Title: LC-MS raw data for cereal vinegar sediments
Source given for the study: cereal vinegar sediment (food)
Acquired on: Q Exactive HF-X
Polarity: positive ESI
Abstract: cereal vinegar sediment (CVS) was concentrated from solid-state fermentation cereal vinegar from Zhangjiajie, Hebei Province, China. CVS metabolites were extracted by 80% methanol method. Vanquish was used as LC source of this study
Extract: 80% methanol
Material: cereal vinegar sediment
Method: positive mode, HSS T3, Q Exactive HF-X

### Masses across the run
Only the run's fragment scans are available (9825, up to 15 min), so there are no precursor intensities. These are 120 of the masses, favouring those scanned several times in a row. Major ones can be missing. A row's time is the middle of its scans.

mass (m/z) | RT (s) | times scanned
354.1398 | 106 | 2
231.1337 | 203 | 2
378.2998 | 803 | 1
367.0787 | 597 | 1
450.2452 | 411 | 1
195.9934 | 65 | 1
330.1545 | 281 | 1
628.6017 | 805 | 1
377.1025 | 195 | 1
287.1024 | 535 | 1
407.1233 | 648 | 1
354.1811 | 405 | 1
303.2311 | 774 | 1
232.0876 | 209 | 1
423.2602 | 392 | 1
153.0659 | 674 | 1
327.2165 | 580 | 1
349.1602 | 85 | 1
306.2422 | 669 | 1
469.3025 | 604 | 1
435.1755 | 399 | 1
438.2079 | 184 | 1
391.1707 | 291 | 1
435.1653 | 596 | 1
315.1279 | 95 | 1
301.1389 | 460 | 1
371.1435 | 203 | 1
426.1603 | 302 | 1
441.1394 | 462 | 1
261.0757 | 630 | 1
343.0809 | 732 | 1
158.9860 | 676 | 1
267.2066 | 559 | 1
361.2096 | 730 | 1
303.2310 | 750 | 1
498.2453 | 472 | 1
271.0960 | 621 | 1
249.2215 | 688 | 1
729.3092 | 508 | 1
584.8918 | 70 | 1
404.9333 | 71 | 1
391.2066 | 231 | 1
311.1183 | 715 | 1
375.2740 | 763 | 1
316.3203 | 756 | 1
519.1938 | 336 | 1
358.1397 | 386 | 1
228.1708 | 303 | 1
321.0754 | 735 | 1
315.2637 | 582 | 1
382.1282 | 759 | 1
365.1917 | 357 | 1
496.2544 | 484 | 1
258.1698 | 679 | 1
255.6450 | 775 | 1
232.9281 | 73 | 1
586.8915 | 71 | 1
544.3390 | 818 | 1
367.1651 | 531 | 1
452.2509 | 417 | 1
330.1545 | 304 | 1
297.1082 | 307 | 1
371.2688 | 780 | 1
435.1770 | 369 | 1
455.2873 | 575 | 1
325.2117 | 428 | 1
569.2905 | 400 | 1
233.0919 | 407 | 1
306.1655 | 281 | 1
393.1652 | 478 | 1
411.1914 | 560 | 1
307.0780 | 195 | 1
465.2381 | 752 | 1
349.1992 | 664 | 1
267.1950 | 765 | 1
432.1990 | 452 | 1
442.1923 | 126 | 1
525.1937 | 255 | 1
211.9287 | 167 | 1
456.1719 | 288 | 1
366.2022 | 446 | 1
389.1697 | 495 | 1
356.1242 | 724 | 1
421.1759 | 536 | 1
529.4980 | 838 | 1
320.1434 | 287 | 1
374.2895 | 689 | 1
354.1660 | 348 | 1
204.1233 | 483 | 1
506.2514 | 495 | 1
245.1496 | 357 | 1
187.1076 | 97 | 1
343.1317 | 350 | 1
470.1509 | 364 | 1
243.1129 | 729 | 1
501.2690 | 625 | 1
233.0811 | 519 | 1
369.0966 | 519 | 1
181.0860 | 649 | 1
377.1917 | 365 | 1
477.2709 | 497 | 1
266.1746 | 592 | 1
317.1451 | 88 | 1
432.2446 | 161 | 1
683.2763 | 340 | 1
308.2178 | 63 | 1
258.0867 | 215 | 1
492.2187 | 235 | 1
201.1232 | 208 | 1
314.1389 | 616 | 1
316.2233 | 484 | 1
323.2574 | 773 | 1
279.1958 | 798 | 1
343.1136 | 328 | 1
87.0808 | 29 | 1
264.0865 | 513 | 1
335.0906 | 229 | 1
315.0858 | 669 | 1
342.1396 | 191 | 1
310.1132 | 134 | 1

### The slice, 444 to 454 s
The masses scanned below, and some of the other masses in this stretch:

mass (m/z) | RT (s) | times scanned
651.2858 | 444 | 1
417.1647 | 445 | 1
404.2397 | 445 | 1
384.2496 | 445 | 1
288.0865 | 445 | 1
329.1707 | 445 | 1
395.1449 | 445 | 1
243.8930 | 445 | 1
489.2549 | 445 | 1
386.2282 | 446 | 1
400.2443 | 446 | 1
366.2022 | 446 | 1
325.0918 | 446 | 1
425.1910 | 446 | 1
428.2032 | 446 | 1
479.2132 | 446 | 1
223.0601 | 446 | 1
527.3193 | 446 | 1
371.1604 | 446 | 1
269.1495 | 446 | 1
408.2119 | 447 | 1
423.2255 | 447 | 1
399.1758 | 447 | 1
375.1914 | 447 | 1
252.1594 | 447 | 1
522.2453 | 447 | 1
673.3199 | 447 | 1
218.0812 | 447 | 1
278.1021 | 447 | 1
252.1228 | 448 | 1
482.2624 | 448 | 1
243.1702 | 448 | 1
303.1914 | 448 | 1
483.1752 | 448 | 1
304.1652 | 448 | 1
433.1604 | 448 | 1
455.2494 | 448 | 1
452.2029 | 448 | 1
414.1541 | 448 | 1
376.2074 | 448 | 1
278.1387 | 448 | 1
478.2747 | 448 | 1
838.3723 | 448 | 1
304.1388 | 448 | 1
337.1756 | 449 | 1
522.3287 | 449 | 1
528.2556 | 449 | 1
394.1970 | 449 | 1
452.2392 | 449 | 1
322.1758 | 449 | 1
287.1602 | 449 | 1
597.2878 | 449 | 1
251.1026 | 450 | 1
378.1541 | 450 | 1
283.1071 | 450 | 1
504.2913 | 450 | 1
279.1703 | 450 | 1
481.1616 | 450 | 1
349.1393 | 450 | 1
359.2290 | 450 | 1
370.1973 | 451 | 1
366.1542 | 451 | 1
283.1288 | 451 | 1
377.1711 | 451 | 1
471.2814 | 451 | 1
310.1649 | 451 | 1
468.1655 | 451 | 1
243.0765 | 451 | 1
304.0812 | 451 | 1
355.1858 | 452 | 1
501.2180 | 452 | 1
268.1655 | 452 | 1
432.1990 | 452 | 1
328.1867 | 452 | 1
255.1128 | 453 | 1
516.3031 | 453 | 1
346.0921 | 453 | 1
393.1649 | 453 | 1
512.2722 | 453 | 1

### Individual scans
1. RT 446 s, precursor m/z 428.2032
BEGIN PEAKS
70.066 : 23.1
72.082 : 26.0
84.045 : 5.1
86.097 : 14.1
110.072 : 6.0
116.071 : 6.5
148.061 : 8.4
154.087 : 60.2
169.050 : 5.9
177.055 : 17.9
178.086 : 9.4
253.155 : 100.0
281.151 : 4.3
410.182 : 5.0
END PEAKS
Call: Small ions: 154.087 C8H12NO2+, 116.071 C5H10NO2+, 110.072 C5H8N3+, 86.097 C5H12N+, 84.045 C4H6NO+, 72.082 C4H10N+, 70.066 C4H8N+. Often a marker: 70.066 (proline immonium); isomers are possible. Formula candidates: C19H30N3O8+, score 0.20. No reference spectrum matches.

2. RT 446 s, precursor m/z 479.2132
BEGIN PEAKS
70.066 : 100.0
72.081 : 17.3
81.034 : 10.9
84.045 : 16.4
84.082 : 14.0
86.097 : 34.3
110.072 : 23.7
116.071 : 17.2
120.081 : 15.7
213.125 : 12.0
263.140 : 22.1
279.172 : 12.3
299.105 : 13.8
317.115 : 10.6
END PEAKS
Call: Tentative composition C22H31N4O8+. Confidence 0.56.
Peak assignments: 70.066: C4H8N+; 72.081: C4H10N+; 81.034: C5H5O+; 84.045: C4H6NO+; 84.082: C5H10N+; 86.097: C5H12N+; 110.072: C5H8N3+; 116.071: C5H10NO2+; 120.081: C8H10N+; 213.125: C10H17N2O3+; 263.140: C14H19N2O3+; 279.172: C15H23N2O3+; 299.105: C16H15N2O4+; 317.115: C16H17N2O5+

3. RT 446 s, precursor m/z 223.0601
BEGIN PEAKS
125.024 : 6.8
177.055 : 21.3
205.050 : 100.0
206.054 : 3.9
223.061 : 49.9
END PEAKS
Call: C11H11O5+; most likely C11H10O5 as [M+H]+. No structure assigned. Confidence 0.98.
Peak assignments: 125.024: C6H5O3+ loss of C5H6O2; 177.055: C10H9O3+ loss of CH2O2; 205.050: C11H9O4+ loss of H2O; 223.061: precursor

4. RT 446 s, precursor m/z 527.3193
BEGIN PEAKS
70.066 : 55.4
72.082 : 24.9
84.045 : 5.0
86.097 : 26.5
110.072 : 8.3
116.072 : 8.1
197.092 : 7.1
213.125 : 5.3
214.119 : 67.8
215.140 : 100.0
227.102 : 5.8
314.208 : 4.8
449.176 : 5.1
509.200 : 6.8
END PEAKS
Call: Tentative composition C24H43N6O7+. The call may need more than this one scan. Confidence 0.62.
Peak assignments: 70.066: C4H8N+; 72.082: C4H10N+; 84.045: C4H6NO+; 86.097: C5H12N+; 110.072: C5H8N3+; 116.072: C5H10NO2+; 197.092: C9H13N2O3+; 213.125: C10H17N2O3+; 214.119: C9H16N3O3+; 215.140: C10H19N2O3+; 314.208: C15H28N3O4+

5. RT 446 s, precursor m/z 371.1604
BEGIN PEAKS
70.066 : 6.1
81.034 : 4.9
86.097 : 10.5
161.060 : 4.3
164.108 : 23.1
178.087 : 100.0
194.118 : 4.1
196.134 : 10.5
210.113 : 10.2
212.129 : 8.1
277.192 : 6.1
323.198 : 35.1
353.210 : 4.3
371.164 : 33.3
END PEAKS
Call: Small ions: 164.108 C10H14NO+, 86.097 C5H12N+, 70.066 C4H8N+. No formula scored well. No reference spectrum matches.

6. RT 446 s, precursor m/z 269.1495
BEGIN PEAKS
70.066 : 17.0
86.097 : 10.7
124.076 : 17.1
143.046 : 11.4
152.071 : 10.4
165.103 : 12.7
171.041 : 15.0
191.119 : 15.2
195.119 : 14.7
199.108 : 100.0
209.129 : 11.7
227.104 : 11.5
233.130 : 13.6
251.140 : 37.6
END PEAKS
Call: Ion formula C13H21N2O4+; adduct and structure open. Confidence 0.99.
Peak assignments: 70.066: C4H8N+; 86.097: C5H12N+; 124.076: C7H10NO+; 143.046: C5H7N2O3+; 152.071: C8H10NO2+; 165.103: C9H13N2O+; 171.041: C6H7N2O4+ loss of C7H14; 191.119: C11H15N2O+ loss of C2H6O3; 199.108: C9H15N2O3+ loss of C4H6O; 209.129: C11H17N2O2+ loss of C2H4O2; 227.104: C10H15N2O4+ loss of C3H6; 233.130: C13H17N2O2+ loss of 2 H2O; 251.140: C13H19N2O3+ loss of H2O

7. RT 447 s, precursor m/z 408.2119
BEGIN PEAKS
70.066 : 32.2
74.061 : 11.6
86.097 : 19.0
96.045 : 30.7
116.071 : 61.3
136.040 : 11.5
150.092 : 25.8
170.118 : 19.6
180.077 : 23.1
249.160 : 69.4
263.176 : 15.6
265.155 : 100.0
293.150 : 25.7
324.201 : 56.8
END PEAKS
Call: Small ions: 170.118 C9H16NO2+, 150.092 C9H12NO+, 116.071 C5H10NO2+, 96.045 C5H6NO+, 86.097 C5H12N+, 74.061 C3H8NO+, 70.066 C4H8N+. Often a marker: 86.097 (leucine or isoleucine immonium), 70.066 (proline immonium); isomers are possible. No formula scored well. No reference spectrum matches.

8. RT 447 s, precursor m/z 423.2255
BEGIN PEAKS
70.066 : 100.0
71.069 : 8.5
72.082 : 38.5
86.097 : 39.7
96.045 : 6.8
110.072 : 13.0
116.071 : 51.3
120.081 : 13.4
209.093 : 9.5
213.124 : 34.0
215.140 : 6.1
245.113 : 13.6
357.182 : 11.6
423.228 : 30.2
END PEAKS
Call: Small ions: 120.081 C8H10N+, 116.071 C5H10NO2+, 110.072 C5H8N3+, 96.045 C5H6NO+, 86.097 C5H12N+, 72.082 C4H10N+, 70.066 C4H8N+. Often a marker: 86.097 (leucine or isoleucine immonium), 70.066 (proline immonium); isomers are possible. No formula scored well. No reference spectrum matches.

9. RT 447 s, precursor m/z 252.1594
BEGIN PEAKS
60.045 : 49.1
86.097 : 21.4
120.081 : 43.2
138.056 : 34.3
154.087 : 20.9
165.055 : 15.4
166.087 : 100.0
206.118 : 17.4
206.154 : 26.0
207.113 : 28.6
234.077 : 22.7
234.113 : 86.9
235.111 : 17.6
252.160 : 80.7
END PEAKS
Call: C14H22NO3+; most likely C14H21NO3 as [M+H]+. No structure assigned. Confidence 0.96.
Peak assignments: 60.045: C2H6NO+; 86.097: C5H12N+; 120.081: C8H10N+; 138.056: C7H8NO2+; 154.087: C8H12NO2+ loss of C6H10O; 165.055: C9H9O3+ loss of C5H13N; 166.087: C9H12NO2+ loss of C5H10O; 206.118: C12H16NO2+ loss of C2H6O; 206.154: C13H20NO+ loss of CH2O2; 252.160: precursor

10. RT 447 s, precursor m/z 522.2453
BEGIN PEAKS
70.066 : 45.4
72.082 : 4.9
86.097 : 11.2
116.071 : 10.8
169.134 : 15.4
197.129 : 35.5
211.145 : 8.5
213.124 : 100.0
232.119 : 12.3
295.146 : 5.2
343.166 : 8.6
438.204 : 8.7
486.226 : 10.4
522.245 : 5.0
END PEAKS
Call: C25H36N3O9+; most likely C25H35N3O9 as [M+H]+. No structure assigned. Confidence 0.97.
Peak assignments: 70.066: C4H8N+; 72.082: C4H10N+; 86.097: C5H12N+; 116.071: C5H10NO2+; 169.134: C9H17N2O+; 197.129: C10H17N2O2+; 211.145: C11H19N2O2+; 213.124: C10H17N2O3+; 232.119: C10H18NO5+; 295.146: C18H19N2O2+; 343.166: C19H23N2O4+; 438.204: C24H28N3O5+; 486.226: C25H32N3O7+ loss of 2 H2O; 522.245: precursor
Ranked candidates for C25H35N3O9 [M+H]+: O=C(CNC(Cc1ccccc1)C(=O)N1CCCC1C(=O)N1CCCC1C(=O)O)C(O)C(O)C(O)CO (in silico) (0.16); none of these (0.84)

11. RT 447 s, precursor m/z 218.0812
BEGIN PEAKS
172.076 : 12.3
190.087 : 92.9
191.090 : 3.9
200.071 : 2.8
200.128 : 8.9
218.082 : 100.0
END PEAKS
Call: C12H12NO3+; most likely C12H11NO3 as [M+H]+. No structure assigned. Confidence 0.99.
Peak assignments: 172.076: C11H10NO+ loss of CH2O2; 190.087: C11H12NO2+ loss of CO; 218.082: precursor

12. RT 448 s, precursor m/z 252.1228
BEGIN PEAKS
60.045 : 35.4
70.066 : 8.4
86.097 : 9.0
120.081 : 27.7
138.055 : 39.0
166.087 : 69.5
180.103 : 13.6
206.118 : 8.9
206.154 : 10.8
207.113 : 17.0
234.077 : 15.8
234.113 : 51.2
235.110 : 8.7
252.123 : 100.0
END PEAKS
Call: Ion formula C13H18NO4+; adduct and structure open. Confidence 1.00.
Peak assignments: 60.045: C2H6NO+; 70.066: C4H8N+; 86.097: C5H12N+; 120.081: C8H10N+; 138.055: C7H8NO2+; 166.087: C9H12NO2+ loss of C4H6O2; 180.103: C10H14NO2+ loss of C3H4O2; 206.118: C12H16NO2+ loss of CH2O2; 234.113: C13H16NO3+ loss of H2O; 252.123: precursor

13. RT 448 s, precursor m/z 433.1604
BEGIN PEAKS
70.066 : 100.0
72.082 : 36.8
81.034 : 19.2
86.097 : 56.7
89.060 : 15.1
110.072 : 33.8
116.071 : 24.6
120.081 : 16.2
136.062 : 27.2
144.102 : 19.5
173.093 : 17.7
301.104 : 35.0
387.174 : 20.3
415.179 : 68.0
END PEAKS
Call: Small ions: 173.093 C7H13N2O3+, 144.102 C7H14NO2+, 120.081 C8H10N+, 116.071 C5H10NO2+, 110.072 C5H8N3+, 89.060 C4H9O2+, 86.097 C5H12N+, 81.034 C5H5O+, 72.082 C4H10N+, 70.066 C4H8N+. Often a marker: 120.081 (phenylalanine immonium), 110.072 (histidine immonium), 89.060 (polyethylene glycol unit); isomers are possible. No formula scored well. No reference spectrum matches.

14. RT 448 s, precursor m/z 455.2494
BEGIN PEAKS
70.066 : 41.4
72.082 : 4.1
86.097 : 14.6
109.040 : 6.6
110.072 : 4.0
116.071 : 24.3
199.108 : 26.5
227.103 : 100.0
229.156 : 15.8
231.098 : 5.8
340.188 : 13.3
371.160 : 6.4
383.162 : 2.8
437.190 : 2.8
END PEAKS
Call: C21H35N4O7+; most likely C21H34N4O7 as [M+H]+. No structure assigned. Confidence 0.97. Likely class: Polypeptides.
Peak assignments: 70.066: C4H8N+; 72.082: C4H10N+; 86.097: C5H12N+; 109.040: C5H5N2O+; 116.071: C5H10NO2+; 199.108: C9H15N2O3+; 227.103: C10H15N2O4+; 229.156: C11H21N2O3+; 340.188: C16H26N3O5+
Ranked candidates for C21H34N4O7 [M+H]+: CCC(C)C(NC(=O)C(CCC(=O)O)NC(=O)C1CCCN1)C(=O)N1CCCC1C(=O)O (in silico) (0.07); CC(C)CC(NC(=O)C(CCC(=O)O)NC(=O)C1CCCN1)C(=O)N1CCCC1C(=O)O (in silico) (0.04); none of these (0.89)

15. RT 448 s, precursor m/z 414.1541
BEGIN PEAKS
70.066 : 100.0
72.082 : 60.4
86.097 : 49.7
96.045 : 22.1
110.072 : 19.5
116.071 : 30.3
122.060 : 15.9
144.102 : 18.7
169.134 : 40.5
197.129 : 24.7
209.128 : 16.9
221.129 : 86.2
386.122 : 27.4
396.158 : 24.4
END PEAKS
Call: Small ions: 169.134 C9H17N2O+, 144.102 C7H14NO2+, 122.060 C7H8NO+, 116.071 C5H10NO2+, 110.072 C5H8N3+, 96.045 C5H6NO+, 86.097 C5H12N+, 72.082 C4H10N+, 70.066 C4H8N+. Often a marker: 110.072 (histidine immonium), 86.097 (leucine or isoleucine immonium), 70.066 (proline immonium); isomers are possible. No formula scored well. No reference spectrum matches.

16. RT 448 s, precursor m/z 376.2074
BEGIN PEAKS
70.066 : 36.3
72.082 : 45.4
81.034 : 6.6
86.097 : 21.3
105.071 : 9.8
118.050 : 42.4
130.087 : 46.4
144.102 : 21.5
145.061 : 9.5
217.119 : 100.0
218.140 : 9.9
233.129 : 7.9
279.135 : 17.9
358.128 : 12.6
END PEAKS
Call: C16H30N3O7+; most likely C16H29N3O7 as [M+H]+. No structure assigned. Confidence 0.98.
Peak assignments: 70.066: C4H8N+; 72.082: C4H10N+; 81.034: C5H5O+; 86.097: C5H12N+; 105.071: C8H9+; 118.050: C4H8NO3+; 130.087: C6H12NO2+; 144.102: C7H14NO2+; 145.061: C5H9N2O3+; 217.119: C9H17N2O4+; 218.140: C10H20NO4+; 233.129: C13H17N2O2+; 279.135: C14H19N2O4+

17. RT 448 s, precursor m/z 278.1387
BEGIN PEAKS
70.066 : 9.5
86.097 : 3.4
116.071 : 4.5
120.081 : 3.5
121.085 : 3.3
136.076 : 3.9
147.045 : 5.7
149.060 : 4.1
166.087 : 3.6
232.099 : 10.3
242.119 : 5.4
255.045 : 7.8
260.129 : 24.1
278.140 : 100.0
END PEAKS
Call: Ion formula C15H20NO4+; adduct and structure open. Confidence 0.96.
Peak assignments: 70.066: C4H8N+; 86.097: C5H12N+; 116.071: C5H10NO2+; 120.081: C8H10N+; 136.076: C8H10NO+; 147.045: C9H7O2+; 149.060: C9H9O2+; 166.087: C9H12NO2+; 242.119: C15H16NO2+ loss of 2 H2O; 260.129: C15H18NO3+ loss of H2O; 278.140: precursor

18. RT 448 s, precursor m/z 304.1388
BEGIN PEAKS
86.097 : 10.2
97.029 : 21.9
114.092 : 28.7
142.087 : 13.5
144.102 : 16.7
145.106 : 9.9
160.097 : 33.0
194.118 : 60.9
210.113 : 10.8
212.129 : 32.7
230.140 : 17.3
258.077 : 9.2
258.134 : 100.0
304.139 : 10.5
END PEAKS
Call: Ion formula C13H22NO7+; adduct and structure open. Confidence 1.00. Likely class: Carboxylic acids and derivatives.
Peak assignments: 86.097: C5H12N+; 97.029: C5H5O2+; 114.092: C6H12NO+; 142.087: C7H12NO2+; 144.102: C7H14NO2+; 160.097: C7H14NO3+; 194.118: C11H16NO2+; 210.113: C11H16NO3+ loss of C2H6O4; 212.129: C11H18NO3+ loss of C2H4O4; 230.140: C11H20NO4+ loss of C2H2O3; 258.134: C12H20NO5+ loss of CH2O2; 304.139: precursor

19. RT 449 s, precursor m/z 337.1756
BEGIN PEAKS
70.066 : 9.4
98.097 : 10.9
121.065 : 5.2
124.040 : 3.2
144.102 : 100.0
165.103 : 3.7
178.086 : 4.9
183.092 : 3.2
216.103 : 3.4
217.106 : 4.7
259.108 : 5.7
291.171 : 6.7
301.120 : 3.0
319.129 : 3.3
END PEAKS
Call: Ion formula C17H25N2O5+; adduct and structure open. Confidence 1.00.
Peak assignments: 70.066: C4H8N+; 98.097: C6H12N+; 121.065: C8H9O+; 144.102: C7H14NO2+; 178.086: C10H12NO2+; 259.108: C14H15N2O3+; 291.171: C16H23N2O3+ loss of CH2O2

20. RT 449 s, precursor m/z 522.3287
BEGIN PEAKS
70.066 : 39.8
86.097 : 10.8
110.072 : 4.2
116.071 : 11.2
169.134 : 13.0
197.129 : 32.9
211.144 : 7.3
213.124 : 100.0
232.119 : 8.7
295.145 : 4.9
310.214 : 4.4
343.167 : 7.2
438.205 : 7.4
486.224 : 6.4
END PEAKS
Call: C26H44N5O6+; most likely C26H43N5O6 as [M+H]+. No structure assigned. Confidence 0.99.
Peak assignments: 70.066: C4H8N+; 86.097: C5H12N+; 110.072: C5H8N3+; 116.071: C5H10NO2+; 169.134: C9H17N2O+; 197.129: C10H17N2O2+; 211.144: C11H19N2O2+; 213.124: C10H17N2O3+; 310.214: C16H28N3O3+

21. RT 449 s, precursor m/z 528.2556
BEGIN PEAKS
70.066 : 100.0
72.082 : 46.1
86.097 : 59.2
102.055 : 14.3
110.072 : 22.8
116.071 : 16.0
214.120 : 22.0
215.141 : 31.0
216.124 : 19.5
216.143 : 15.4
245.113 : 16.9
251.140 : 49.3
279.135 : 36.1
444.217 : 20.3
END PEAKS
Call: Small ions: 116.071 C5H10NO2+, 110.072 C5H8N3+, 102.055 C4H8NO2+, 86.097 C5H12N+, 72.082 C4H10N+, 70.066 C4H8N+. Often a marker: 110.072 (histidine immonium), 86.097 (leucine or isoleucine immonium), 70.066 (proline immonium); isomers are possible. No formula scored well. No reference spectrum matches.

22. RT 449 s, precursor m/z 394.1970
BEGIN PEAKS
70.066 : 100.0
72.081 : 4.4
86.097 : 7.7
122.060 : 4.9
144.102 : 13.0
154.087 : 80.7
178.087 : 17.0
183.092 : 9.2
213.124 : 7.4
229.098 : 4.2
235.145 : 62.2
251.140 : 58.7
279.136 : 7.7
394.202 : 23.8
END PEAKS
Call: C19H28N3O6+; most likely C19H27N3O6 as [M+H]+. No structure assigned. Confidence 0.96.
Peak assignments: 70.066: C4H8N+; 72.081: C4H10N+; 86.097: C5H12N+; 122.060: C7H8NO+; 144.102: C7H14NO2+; 154.087: C8H12NO2+; 178.087: C10H12NO2+; 183.092: C12H11N2+; 213.124: C10H17N2O3+; 229.098: C13H13N2O2+; 235.145: C13H19N2O2+; 251.140: C13H19N2O3+; 279.136: C14H19N2O4+; 394.202: precursor

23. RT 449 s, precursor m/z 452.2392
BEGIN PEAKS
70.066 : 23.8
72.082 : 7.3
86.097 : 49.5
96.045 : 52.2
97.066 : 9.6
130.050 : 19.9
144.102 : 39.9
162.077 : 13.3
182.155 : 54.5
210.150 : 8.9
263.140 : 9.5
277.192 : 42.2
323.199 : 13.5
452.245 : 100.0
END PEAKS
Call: Precursor loses C5H7NO3 to 323.199. Formula candidates: C22H34N3O7+, score 0.55. If right, neutral C22H33N3O7, [M+H]+. If C22H34N3O7+: assigned ions: 323.199 C17H27N2O4+, 277.192 C16H25N2O2+, 263.140 C14H19N2O3+, 210.150 C12H20NO2+, 182.155 C11H20NO+, 162.077 C6H12NO4+, 144.102 C7H14NO2+, 130.050 C5H8NO3+, 97.066 C6H9O+, 96.045 C5H6NO+, 86.097 C5H12N+, 72.082 C4H10N+, 70.066 C4H8N+. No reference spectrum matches.

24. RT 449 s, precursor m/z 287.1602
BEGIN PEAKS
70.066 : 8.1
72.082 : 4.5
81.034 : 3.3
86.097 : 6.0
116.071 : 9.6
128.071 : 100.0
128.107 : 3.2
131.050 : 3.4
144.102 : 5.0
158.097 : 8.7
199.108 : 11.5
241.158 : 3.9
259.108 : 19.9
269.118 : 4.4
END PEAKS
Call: C13H23N2O5+; most likely C13H22N2O5 as [M+H]+. No structure assigned. Confidence 0.95.
Peak assignments: 70.066: C4H8N+; 72.082: C4H10N+; 86.097: C5H12N+; 116.071: C5H10NO2+; 128.071: C6H10NO2+; 144.102: C7H14NO2+; 158.097: C11H12N+; 199.108: C9H15N2O3+ loss of C4H8O2

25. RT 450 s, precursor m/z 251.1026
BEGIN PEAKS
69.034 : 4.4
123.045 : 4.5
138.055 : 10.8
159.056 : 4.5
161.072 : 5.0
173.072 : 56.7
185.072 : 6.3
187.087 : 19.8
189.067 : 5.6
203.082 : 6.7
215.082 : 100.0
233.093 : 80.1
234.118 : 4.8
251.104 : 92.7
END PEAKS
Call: C12H15N2O4+; most likely C12H14N2O4 as [M+H]+. No structure assigned. Confidence 0.94.
Peak assignments: 69.034: C4H5O+; 123.045: C7H7O2+; 138.055: C7H8NO2+; 159.056: C9H7N2O+ loss of C3H8O3; 161.072: C9H9N2O+ loss of C3H6O3; 173.072: C10H9N2O+ loss of C2H6O3; 185.072: C11H9N2O+; 187.087: C11H11N2O+ loss of CH2O2 + H2O; 189.067: C10H9N2O2+ loss of C2H6O2; 203.082: C11H11N2O2+ loss of CH4O2; 215.082: C12H11N2O2+ loss of 2 H2O; 233.093: C12H13N2O3+ loss of H2O; 251.104: precursor
Ranked candidates for C12H14N2O4 [M+H]+: 2-(furan-2-yl)-5-(2S,3S,4-trihydroxybutyl)pyrazine, OCC(O)C(O)Cc1cnc(-c2ccco2)cn1 (0.18); 2-(furan-2-yl)-6-(2S,3S,4-trihydroxybutyl)pyrazine, OCC(O)C(O)Cc1cncc(-c2ccco2)n1 (0.12); OCC(O)C(O)C(O)c1cnc2ccccc2n1 (0.05); none of these (0.65)

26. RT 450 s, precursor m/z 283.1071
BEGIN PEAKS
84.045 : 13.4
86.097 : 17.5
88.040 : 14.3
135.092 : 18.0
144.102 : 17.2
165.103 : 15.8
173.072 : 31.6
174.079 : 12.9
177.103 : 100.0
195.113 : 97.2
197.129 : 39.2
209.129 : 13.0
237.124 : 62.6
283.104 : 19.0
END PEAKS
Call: Small ions: 165.103 C9H13N2O+, 144.102 C7H14NO2+, 135.092 C8H11N2+, 88.040 C3H6NO2+, 86.097 C5H12N+, 84.045 C4H6NO+. Often a marker: 86.097 (leucine or isoleucine immonium); isomers are possible. No formula scored well. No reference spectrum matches.

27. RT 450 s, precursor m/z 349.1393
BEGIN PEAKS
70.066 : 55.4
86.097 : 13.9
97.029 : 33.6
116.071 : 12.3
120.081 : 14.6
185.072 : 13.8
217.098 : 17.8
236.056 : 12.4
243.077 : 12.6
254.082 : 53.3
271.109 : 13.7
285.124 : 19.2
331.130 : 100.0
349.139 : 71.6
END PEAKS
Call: Ion formula C17H21N2O6+; adduct and structure open. Confidence 0.98.
Peak assignments: 70.066: C4H8N+; 86.097: C5H12N+; 97.029: C5H5O2+; 116.071: C5H10NO2+; 120.081: C8H10N+; 185.072: C11H9N2O+; 217.098: C12H13N2O2+; 236.056: C11H10NO5+; 243.077: C13H11N2O3+; 254.082: C15H12NO3+; 271.109: C15H15N2O3+ loss of C2H6O3; 285.124: C16H17N2O3+ loss of CH2O2 + H2O; 331.130: C17H19N2O5+ loss of H2O; 349.139: precursor

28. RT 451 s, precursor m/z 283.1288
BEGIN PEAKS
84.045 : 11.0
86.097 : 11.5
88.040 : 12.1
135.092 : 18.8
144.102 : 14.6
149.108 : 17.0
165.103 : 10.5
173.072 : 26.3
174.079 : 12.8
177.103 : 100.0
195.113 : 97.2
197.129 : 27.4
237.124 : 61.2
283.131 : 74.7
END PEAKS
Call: Ion formula C13H19N2O5+; adduct and structure open. Confidence 0.99.
Peak assignments: 84.045: C4H6NO+; 86.097: C5H12N+; 88.040: C3H6NO2+; 135.092: C8H11N2+; 144.102: C7H14NO2+; 149.108: C9H13N2+; 165.103: C9H13N2O+; 173.072: C10H9N2O+; 174.079: C10H10N2O+•; 177.103: C10H13N2O+; 195.113: C10H15N2O2+ loss of C3H4O3; 197.129: C10H17N2O2+ loss of C3H2O3; 237.124: C12H17N2O3+ loss of CH2O2; 283.131: precursor

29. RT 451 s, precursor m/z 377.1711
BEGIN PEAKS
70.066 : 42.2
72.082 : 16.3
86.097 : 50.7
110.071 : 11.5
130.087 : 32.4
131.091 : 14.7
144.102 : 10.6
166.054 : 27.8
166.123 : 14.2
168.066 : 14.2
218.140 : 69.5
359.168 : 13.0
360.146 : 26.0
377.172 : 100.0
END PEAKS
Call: Tentative composition C19H25N2O6+. Confidence 0.54.
Peak assignments: 70.066: C4H8N+; 72.082: C4H10N+; 86.097: C5H12N+; 130.087: C6H12NO2+; 144.102: C7H14NO2+; 166.054: C11H6N2+•; 166.123: C10H16NO+; 168.066: C8H10NO3+; 218.140: C10H20NO4+; 360.146: C19H22NO6+ loss of NH3; 377.172: precursor

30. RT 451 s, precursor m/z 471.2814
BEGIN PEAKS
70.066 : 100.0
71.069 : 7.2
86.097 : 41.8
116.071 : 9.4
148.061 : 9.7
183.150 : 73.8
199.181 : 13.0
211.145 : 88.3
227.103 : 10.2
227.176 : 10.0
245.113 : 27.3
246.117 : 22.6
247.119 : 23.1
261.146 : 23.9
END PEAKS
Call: C22H39N4O7+; most likely C22H38N4O7 as [M+H]+. No structure assigned. This scan alone may not settle the call. Confidence 0.86.
Peak assignments: 70.066: C4H8N+; 86.097: C5H12N+; 116.071: C5H10NO2+; 148.061: C5H10NO4+; 183.150: C10H19N2O+; 199.181: C11H23N2O+; 211.145: C11H19N2O2+; 227.103: C10H15N2O4+; 227.176: C12H23N2O2+; 246.117: C17H14N2+•; 247.119: C11H19O6+; 261.146: C11H21N2O5+

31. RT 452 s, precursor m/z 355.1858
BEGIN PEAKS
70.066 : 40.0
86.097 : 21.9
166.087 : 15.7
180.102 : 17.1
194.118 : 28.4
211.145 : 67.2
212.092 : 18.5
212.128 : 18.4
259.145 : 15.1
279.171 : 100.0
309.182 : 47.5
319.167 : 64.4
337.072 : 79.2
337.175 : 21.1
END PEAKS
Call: C17H27N2O6+; most likely C17H26N2O6 as [M+H]+. No structure assigned. Confidence 0.80.
Peak assignments: 70.066: C4H8N+; 86.097: C5H12N+; 166.087: C9H12NO2+; 180.102: C10H14NO2+; 194.118: C11H16NO2+; 211.145: C11H19N2O2+; 212.092: C10H14NO4+; 259.145: C15H19N2O2+; 279.171: C15H23N2O3+ loss of C2H4O3; 309.182: C16H25N2O4+ loss of CH2O2; 319.167: C17H23N2O4+ loss of 2 H2O

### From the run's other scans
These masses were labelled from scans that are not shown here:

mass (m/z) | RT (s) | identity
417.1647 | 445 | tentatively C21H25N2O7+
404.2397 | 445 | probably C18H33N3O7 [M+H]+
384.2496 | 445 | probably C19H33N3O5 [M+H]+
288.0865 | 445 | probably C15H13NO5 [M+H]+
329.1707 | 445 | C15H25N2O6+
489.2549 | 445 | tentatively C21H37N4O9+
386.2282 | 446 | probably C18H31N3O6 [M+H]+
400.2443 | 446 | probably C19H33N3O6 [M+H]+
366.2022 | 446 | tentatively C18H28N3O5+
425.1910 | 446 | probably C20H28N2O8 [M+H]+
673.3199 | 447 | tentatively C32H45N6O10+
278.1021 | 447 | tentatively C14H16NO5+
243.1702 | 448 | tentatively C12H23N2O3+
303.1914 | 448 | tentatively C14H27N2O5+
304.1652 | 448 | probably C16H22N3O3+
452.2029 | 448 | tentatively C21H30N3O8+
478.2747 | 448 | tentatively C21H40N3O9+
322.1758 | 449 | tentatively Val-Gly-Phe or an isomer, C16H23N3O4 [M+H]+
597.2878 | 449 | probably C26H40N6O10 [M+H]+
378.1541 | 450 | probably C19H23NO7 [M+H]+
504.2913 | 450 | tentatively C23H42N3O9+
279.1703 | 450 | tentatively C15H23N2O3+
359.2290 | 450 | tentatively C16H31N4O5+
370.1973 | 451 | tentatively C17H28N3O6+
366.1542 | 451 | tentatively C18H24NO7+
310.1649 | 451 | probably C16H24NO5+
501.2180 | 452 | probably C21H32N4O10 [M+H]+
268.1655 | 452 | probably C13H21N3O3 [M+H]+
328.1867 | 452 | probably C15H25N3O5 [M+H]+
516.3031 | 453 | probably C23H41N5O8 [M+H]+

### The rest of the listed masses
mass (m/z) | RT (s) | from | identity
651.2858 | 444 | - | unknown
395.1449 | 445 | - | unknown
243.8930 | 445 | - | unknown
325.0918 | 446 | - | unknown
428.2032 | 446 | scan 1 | unknown
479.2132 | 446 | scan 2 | tentatively C22H31N4O8+
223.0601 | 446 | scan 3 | probably C11H10O5 [M+H]+
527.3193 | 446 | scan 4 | tentatively C24H43N6O7+
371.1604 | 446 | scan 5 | unknown
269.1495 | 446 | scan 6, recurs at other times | C13H21N2O4+ (perhaps background, or a peak's tail)
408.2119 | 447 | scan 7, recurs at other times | unknown (perhaps background, or a peak's tail)
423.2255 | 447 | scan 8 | unknown
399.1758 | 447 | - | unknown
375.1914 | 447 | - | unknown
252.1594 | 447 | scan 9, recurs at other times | probably C14H21NO3 [M+H]+ (perhaps background, or a peak's tail)
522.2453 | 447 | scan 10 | probably C25H35N3O9 [M+H]+
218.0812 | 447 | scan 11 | probably C12H11NO3 [M+H]+
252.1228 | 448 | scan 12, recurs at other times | C13H18NO4+ (perhaps background, or a peak's tail)
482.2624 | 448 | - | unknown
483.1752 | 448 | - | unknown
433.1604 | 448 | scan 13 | unknown
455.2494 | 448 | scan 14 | probably C21H34N4O7 [M+H]+
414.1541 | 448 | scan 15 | unknown
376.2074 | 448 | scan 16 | probably C16H29N3O7 [M+H]+
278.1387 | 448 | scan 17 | C15H20NO4+
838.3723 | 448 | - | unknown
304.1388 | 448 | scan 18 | C13H22NO7+
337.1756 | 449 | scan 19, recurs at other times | C17H25N2O5+ (perhaps background, or a peak's tail)
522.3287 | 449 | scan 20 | probably C26H43N5O6 [M+H]+
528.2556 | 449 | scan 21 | unknown
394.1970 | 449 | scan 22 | probably C19H27N3O6 [M+H]+
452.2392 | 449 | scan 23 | unknown
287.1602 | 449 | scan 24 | probably C13H22N2O5 [M+H]+
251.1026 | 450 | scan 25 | probably C12H14N2O4 [M+H]+
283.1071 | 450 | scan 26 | unknown
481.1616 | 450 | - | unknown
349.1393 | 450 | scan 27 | C17H21N2O6+
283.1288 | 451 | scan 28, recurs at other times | C13H19N2O5+ (perhaps background, or a peak's tail)
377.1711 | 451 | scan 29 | tentatively C19H25N2O6+
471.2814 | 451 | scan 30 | probably C22H38N4O7 [M+H]+
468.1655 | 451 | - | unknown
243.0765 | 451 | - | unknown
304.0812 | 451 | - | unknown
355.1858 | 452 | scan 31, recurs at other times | probably C17H26N2O6 [M+H]+ (perhaps background, or a peak's tail)
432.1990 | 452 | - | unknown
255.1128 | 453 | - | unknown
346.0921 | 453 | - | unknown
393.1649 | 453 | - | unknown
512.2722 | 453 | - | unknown